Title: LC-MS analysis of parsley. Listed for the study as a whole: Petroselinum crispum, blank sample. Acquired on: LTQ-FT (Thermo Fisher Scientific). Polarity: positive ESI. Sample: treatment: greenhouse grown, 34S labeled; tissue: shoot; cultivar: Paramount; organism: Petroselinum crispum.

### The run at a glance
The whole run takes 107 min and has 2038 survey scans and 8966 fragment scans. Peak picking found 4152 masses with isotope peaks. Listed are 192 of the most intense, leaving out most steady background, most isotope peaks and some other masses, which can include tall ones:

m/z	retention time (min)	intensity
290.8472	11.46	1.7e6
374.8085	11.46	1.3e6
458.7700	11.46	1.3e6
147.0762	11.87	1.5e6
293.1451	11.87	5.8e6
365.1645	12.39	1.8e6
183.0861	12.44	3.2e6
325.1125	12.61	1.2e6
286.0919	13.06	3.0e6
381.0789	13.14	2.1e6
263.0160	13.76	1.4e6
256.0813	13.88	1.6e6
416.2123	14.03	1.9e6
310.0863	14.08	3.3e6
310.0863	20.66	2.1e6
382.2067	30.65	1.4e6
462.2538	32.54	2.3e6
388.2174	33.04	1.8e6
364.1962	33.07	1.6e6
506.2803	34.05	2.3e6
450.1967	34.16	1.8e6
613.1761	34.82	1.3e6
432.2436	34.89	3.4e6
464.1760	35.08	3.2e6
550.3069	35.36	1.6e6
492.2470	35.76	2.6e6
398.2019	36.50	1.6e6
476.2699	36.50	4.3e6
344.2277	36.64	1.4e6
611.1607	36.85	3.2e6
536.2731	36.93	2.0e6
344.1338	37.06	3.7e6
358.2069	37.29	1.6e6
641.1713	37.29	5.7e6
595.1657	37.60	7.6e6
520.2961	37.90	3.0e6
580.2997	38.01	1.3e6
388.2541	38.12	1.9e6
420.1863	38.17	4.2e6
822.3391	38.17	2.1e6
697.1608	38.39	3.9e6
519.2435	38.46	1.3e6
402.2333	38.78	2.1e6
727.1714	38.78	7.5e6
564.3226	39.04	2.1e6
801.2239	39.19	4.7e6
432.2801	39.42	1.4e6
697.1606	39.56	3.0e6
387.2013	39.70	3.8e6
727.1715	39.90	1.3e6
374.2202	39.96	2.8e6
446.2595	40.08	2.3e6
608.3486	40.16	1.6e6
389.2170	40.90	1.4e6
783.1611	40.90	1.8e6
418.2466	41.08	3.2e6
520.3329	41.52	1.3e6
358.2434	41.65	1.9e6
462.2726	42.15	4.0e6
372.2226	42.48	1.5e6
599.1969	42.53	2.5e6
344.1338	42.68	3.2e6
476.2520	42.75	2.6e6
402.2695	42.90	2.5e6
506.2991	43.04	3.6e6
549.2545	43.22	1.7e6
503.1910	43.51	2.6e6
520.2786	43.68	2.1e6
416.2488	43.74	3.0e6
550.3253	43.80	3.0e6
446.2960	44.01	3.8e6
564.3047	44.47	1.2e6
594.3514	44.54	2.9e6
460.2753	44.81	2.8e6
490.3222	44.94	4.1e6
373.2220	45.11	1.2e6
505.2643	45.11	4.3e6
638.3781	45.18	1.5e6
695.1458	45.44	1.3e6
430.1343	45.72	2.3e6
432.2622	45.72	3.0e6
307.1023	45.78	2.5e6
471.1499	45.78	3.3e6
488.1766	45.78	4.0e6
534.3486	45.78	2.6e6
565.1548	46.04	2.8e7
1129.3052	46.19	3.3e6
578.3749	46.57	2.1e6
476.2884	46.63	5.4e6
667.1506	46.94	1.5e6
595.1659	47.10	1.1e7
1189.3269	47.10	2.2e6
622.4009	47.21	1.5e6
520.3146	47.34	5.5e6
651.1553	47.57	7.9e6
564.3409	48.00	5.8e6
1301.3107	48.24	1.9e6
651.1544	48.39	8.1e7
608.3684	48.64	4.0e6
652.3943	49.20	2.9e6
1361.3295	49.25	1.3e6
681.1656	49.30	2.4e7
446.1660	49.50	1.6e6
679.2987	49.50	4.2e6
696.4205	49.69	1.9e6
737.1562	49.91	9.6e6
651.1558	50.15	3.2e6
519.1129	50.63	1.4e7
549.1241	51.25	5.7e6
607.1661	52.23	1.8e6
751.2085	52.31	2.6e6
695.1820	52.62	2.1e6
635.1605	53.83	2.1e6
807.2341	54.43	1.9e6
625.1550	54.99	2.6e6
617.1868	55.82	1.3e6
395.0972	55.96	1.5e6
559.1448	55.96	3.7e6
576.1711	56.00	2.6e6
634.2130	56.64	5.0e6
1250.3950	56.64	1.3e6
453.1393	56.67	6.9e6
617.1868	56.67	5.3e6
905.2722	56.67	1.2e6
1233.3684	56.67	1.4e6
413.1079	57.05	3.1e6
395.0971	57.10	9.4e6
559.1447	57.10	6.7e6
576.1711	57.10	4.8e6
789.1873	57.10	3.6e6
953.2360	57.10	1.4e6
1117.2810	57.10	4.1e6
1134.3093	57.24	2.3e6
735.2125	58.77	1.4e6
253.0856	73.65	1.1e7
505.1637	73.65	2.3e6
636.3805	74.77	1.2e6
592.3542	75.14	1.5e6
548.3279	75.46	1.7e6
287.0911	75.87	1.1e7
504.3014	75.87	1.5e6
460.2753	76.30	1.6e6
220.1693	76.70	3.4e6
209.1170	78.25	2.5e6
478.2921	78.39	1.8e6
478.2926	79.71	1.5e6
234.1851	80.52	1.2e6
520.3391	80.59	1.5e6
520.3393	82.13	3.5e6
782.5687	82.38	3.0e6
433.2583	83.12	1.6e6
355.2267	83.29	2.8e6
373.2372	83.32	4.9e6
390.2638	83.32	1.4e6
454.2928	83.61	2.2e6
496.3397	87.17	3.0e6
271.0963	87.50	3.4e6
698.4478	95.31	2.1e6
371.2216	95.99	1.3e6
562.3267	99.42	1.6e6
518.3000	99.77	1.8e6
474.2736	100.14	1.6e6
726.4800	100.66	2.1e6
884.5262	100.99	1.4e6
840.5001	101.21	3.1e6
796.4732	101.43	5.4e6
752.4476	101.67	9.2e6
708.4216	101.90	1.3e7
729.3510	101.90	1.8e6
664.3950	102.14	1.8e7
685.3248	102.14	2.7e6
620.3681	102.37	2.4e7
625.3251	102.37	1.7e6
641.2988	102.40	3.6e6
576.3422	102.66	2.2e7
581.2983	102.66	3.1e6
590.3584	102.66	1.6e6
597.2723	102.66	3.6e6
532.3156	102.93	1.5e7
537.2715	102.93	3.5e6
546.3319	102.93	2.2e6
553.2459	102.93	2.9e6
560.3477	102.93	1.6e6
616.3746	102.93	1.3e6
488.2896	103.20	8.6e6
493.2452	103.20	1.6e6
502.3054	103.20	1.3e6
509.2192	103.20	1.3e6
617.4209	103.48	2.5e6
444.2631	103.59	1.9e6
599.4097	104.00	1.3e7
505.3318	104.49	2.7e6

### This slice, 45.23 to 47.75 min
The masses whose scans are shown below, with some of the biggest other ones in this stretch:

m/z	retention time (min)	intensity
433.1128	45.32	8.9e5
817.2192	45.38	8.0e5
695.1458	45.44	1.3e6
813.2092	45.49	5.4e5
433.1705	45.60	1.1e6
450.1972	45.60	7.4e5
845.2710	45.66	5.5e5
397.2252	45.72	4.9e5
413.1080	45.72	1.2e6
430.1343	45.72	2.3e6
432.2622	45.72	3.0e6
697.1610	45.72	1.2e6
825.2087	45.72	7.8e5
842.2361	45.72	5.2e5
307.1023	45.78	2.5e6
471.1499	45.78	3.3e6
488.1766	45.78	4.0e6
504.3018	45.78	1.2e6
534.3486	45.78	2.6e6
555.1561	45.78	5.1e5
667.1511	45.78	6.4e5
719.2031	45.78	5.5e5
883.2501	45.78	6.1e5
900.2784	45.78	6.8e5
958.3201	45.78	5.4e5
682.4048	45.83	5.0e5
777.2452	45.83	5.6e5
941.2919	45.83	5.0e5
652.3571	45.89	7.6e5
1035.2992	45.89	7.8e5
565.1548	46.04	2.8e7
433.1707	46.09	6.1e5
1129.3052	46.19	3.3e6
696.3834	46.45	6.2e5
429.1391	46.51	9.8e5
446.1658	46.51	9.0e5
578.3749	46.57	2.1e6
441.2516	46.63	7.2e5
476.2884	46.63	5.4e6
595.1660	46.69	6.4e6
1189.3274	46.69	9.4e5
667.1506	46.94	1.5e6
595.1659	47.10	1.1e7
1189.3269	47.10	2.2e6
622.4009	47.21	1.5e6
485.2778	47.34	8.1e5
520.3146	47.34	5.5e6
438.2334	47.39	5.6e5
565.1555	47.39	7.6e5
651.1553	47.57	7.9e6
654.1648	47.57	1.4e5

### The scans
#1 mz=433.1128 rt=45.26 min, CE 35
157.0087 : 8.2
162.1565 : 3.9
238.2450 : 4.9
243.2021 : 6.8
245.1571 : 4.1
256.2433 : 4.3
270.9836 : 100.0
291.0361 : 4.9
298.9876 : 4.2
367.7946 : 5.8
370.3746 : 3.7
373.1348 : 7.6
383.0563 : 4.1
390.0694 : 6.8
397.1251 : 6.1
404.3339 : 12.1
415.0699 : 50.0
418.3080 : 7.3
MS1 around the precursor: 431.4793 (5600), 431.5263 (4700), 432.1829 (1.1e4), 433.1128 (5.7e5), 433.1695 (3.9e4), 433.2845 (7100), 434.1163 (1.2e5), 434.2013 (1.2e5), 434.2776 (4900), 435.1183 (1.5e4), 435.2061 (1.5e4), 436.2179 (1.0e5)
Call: Ion formula probably C21H21O10+. This scan alone may not settle the call. Some main peaks are unassigned, so the spectrum may be mixed.

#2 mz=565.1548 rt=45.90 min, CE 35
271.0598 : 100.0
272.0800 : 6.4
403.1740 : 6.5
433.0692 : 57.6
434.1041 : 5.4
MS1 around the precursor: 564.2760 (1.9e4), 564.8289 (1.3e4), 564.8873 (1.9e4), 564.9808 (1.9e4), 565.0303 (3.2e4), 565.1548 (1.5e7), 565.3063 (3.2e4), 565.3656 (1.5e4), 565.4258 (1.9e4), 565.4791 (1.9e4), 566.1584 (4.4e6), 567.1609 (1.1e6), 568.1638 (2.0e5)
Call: Composition C26H29O14+; not identified further.
Chance of each structure:
  Apiin, O=c1cc(-c2ccc(O)cc2)oc2cc(OC3OC(CO)C(O)C(O)C3OC3OCC(O)(CO)C3O)cc(O)c12 as [M+H]+ 0.26
  Pelargonidin 3-lathyroside, OCC1OC(Oc2cc3c(O)cc(O)cc3[o+]c2-c2ccc(O)cc2)C(OC2OCC(O)C(O)C2O)C(O)C1O as [M]+ 0.06
  O=c1cc(OC2OC(CO)C(O)C(O)C2OC2OCC(O)(CO)C2O)cc2oc(-c3ccc(O)cc3)cc(O)c1-2 as [M+H]+ 0.03
  other 0.65
Peak formulas, by exact mass:
  271.0598 = C15H11O5+
  403.1740 = C22H27O7+ (loss of C4H2O7)

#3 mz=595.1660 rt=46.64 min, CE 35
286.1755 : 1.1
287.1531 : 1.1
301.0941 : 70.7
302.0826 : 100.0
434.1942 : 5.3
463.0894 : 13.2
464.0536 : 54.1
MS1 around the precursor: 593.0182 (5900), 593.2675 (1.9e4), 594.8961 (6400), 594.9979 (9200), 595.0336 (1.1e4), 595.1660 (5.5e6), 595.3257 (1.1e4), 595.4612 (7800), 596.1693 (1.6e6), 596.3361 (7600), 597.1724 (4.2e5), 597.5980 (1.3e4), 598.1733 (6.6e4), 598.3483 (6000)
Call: Ion formula probably C27H31O15+. This scan alone may not settle the call.

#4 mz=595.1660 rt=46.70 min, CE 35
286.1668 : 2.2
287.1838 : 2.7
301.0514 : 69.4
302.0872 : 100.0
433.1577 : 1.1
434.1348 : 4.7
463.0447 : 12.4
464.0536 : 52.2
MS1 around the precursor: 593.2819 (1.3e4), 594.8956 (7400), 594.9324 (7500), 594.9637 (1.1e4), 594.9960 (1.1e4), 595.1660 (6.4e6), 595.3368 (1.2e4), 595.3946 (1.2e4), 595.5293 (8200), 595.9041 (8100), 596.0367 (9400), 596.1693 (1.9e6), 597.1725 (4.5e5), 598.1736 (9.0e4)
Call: Composition C27H31O15+; not identified further. This scan alone may not settle the call.

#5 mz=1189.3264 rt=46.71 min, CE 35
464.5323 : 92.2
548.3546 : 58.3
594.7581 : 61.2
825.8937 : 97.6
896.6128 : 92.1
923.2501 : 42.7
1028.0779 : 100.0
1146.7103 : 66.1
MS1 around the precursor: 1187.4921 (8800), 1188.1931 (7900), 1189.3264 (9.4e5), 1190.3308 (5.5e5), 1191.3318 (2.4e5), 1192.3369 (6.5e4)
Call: Ion formula probably C54H61O30+. This scan alone may not settle the call. Some main peaks are unassigned, so the spectrum may be mixed.

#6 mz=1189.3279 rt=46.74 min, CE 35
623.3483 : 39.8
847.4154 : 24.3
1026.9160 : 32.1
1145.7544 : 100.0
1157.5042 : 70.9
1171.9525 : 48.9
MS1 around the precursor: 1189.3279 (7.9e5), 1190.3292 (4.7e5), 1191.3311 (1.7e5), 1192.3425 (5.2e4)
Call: Ion formula probably C54H61O30+. This scan alone may not settle the call. Some main peaks are unassigned, so the spectrum may be mixed.

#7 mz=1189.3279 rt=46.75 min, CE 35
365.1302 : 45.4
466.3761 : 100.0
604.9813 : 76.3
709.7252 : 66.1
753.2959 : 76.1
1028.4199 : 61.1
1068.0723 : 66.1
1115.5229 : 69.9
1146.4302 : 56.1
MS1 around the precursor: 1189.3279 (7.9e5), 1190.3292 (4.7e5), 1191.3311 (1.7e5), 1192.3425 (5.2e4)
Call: Ion formula probably C54H61O30+. This scan alone may not settle the call. Some main peaks are unassigned, so the spectrum may be mixed.

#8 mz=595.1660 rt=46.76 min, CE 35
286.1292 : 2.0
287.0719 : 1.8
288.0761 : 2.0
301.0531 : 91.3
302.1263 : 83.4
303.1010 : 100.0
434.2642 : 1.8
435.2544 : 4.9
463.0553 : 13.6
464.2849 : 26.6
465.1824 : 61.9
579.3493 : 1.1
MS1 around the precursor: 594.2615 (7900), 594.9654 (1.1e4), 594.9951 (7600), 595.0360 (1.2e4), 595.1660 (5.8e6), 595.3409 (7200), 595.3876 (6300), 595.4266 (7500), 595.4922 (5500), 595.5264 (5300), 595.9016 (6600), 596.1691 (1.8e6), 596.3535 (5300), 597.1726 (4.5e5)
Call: Composition C27H31O15+; not identified further. This scan alone may not settle the call.

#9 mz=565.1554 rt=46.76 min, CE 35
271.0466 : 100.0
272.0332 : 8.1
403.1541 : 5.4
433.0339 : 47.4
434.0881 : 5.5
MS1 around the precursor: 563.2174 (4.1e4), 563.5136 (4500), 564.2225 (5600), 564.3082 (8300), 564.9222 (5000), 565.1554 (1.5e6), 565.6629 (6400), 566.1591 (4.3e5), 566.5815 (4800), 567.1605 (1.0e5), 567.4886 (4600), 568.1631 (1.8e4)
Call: Ion formula probably C26H29O14+. This scan alone may not settle the call.

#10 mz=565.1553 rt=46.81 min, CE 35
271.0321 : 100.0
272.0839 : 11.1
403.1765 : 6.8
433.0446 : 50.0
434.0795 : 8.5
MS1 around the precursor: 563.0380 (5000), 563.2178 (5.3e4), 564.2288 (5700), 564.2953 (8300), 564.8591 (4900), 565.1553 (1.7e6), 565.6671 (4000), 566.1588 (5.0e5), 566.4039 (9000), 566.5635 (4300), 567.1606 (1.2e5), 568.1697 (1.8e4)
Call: Ion formula probably C26H29O14+. This scan alone may not settle the call.

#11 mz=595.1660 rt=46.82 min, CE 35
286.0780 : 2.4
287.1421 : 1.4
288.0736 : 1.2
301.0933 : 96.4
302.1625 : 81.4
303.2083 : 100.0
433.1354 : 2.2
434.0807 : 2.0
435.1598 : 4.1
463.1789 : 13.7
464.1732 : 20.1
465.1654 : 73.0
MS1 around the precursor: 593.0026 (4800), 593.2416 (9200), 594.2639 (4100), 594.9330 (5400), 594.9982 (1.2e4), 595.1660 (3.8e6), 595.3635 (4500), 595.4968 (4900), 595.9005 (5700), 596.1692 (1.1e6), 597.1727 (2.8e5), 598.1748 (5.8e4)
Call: Composition C27H31O15+; not identified further. This scan alone may not settle the call.

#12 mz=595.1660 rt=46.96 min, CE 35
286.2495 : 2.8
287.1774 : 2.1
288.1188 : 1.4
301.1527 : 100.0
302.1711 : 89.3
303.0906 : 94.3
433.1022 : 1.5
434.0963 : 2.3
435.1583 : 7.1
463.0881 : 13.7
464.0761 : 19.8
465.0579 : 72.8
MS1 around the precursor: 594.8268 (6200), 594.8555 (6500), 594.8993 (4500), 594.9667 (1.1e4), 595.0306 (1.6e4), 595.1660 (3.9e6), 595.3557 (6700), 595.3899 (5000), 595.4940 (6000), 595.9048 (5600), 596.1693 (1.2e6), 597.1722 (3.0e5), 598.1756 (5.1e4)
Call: Composition C27H31O15+; not identified further. This scan alone may not settle the call.

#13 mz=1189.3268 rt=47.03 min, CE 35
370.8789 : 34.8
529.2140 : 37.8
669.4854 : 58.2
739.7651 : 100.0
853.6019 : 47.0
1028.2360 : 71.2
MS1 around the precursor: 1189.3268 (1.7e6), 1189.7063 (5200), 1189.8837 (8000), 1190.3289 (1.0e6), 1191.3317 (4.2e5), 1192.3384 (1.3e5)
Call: Ion formula probably C54H61O30+. This scan alone may not settle the call. Some main peaks are unassigned, so the spectrum may be mixed.

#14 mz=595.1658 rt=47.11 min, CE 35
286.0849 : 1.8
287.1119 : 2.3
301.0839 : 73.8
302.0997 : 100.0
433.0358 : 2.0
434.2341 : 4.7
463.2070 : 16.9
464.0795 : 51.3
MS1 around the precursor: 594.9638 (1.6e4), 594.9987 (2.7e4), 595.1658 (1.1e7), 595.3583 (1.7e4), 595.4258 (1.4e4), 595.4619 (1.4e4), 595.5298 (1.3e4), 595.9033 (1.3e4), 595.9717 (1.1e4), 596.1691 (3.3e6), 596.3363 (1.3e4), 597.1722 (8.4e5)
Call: Ion formula probably C27H31O15+. This scan alone may not settle the call.
Peak formulas, by exact mass:
  302.0997 = C13H18O8+•
  464.0795 = C17H20O15+•

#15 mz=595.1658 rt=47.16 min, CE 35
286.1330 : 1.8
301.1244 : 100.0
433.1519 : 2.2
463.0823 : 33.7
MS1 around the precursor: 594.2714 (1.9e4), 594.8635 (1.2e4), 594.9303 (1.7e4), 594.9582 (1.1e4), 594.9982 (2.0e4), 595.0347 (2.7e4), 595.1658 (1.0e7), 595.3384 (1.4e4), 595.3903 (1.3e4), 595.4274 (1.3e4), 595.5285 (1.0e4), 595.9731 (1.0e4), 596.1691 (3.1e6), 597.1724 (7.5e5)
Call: Ion formula probably C27H31O15+. This scan alone may not settle the call.

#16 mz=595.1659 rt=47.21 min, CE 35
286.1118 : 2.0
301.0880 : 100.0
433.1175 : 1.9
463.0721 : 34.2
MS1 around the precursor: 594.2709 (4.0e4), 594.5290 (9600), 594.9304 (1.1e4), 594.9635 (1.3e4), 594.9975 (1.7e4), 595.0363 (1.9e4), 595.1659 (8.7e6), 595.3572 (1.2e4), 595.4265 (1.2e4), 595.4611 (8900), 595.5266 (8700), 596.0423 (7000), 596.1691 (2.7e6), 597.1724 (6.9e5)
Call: Ion formula probably C27H31O15+. This scan alone may not settle the call.

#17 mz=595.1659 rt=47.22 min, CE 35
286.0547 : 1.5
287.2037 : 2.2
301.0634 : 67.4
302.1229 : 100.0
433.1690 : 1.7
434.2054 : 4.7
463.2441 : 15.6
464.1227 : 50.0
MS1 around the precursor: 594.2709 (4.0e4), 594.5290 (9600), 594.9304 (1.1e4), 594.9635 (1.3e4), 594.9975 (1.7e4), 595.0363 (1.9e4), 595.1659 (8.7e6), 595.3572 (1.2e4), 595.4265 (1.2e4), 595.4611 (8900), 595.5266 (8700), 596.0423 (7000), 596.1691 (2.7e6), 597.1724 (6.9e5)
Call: Ion formula probably C27H31O15+. This scan alone may not settle the call.

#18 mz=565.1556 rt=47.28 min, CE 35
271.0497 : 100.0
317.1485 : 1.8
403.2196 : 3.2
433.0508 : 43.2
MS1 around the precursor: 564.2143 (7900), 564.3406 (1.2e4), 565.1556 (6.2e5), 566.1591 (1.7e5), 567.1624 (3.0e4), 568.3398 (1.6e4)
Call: Composition C26H29O14+; not identified further. This scan alone may not settle the call. Some main peaks are unassigned, so the spectrum may be mixed.

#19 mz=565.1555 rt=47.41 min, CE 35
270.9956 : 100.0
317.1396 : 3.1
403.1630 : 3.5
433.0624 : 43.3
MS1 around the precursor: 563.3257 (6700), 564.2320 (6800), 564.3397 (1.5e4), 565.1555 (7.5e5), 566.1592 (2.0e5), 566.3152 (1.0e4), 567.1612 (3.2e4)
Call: Ion formula probably C26H29O14+. This scan alone may not settle the call.

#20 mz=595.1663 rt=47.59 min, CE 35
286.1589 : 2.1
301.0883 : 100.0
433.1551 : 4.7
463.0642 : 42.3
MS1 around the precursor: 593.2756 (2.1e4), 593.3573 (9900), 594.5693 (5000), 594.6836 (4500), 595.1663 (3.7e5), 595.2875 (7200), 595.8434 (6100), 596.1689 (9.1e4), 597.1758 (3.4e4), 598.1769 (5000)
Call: Composition C27H31O15+; not identified further. This scan alone may not settle the call.

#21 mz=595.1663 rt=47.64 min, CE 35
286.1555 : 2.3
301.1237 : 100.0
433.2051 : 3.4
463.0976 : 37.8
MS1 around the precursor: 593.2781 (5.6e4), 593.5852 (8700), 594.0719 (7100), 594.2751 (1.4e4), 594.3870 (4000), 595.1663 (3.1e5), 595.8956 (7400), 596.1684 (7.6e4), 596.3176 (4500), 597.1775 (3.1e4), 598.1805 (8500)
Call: Composition C27H31O15+; not identified further. This scan alone may not settle the call.
Peak formulas, by exact mass:
  301.1237 = C21H17O2+

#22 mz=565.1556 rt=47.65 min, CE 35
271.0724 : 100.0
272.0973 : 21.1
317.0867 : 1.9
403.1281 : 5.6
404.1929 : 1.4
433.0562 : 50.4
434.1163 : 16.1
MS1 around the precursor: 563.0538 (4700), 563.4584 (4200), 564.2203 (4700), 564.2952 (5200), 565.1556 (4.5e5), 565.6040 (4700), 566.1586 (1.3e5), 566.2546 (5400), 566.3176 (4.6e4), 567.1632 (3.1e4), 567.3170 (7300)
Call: Composition C26H29O14+; not identified further. This scan alone may not settle the call. Some main peaks are unassigned, so the spectrum may be mixed.

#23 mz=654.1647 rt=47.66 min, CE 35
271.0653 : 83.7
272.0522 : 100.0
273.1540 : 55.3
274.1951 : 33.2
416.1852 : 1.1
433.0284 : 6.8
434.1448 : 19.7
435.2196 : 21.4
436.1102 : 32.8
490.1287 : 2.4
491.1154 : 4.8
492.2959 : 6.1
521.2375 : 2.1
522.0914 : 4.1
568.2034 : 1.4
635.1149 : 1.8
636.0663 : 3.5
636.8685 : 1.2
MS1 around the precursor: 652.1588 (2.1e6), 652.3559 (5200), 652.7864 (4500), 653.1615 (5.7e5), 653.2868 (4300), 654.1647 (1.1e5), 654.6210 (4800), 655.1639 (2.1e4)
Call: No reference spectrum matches. Ranked ion formulas (unconfirmed): C20H36N3O19S+ 0.40.

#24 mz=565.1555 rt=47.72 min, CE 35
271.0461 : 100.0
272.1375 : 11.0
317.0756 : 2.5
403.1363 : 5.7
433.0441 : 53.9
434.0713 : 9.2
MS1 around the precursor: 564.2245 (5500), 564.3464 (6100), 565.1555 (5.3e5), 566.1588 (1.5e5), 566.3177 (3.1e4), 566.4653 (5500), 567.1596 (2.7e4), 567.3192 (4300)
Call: Composition C26H29O14+; not identified further. This scan alone may not settle the call.
Chance of each structure:
  Apiin, O=c1cc(-c2ccc(O)cc2)oc2cc(OC3OC(CO)C(O)C(O)C3OC3OCC(O)(CO)C3O)cc(O)c12 as [M+H]+ 0.21
  Pelargonidin 3-lathyroside, OCC1OC(Oc2cc3c(O)cc(O)cc3[o+]c2-c2ccc(O)cc2)C(OC2OCC(O)C(O)C2O)C(O)C1O as [M]+ 0.04
  other 0.75
Peak formulas, by exact mass:
  271.0461 = C11H11O8+

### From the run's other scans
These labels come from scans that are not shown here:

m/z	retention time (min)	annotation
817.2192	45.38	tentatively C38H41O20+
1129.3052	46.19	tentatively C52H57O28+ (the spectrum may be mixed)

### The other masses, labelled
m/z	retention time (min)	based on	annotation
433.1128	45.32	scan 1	tentatively C21H21O10+ (the spectrum may be mixed)
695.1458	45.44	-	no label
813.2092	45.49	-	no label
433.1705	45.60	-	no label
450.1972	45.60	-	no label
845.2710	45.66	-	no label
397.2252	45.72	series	likely an ethoxylated polymer, one of a series with steps of C2H4O
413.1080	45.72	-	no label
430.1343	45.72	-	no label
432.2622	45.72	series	likely an ethoxylated polymer, one of a series with steps of C2H4O
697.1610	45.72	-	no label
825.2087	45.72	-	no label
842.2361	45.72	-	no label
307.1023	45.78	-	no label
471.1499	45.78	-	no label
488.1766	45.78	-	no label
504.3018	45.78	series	likely an ethoxylated polymer, one of a series with steps of C2H4O
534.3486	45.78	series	likely an ethoxylated polymer, one of a series with steps of C2H4O
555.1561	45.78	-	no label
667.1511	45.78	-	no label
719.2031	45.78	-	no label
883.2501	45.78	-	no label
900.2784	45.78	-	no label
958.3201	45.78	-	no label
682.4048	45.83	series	likely an ethoxylated polymer, one of a series with steps of C2H4O
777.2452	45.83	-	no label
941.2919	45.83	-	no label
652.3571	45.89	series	likely an ethoxylated polymer, one of a series with steps of C2H4O
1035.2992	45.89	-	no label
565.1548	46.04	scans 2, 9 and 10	C26H29O14+
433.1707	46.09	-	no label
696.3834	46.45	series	likely an ethoxylated polymer, one of a series with steps of C2H4O
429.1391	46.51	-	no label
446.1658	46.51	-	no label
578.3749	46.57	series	likely an ethoxylated polymer, one of a series with steps of C2H4O
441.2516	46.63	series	likely an ethoxylated polymer, one of a series with steps of C2H4O
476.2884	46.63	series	likely an ethoxylated polymer, one of a series with steps of C2H4O
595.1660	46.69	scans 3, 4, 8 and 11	tentatively C27H31O15+
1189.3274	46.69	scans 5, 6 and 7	tentatively C54H61O30+ (the spectrum may be mixed)
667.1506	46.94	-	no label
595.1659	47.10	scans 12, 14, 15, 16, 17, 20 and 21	probably C27H31O15+
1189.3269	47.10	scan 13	tentatively C54H61O30+ (the spectrum may be mixed)
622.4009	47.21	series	likely an ethoxylated polymer, one of a series with steps of C2H4O
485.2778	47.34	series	likely an ethoxylated polymer, one of a series with steps of C2H4O
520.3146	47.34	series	likely an ethoxylated polymer, one of a series with steps of C2H4O
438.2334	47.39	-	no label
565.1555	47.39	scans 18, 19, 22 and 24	probably C26H29O14+ (the spectrum may be mixed)
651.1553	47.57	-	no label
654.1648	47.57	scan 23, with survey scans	probably an isotope peak of 651.1553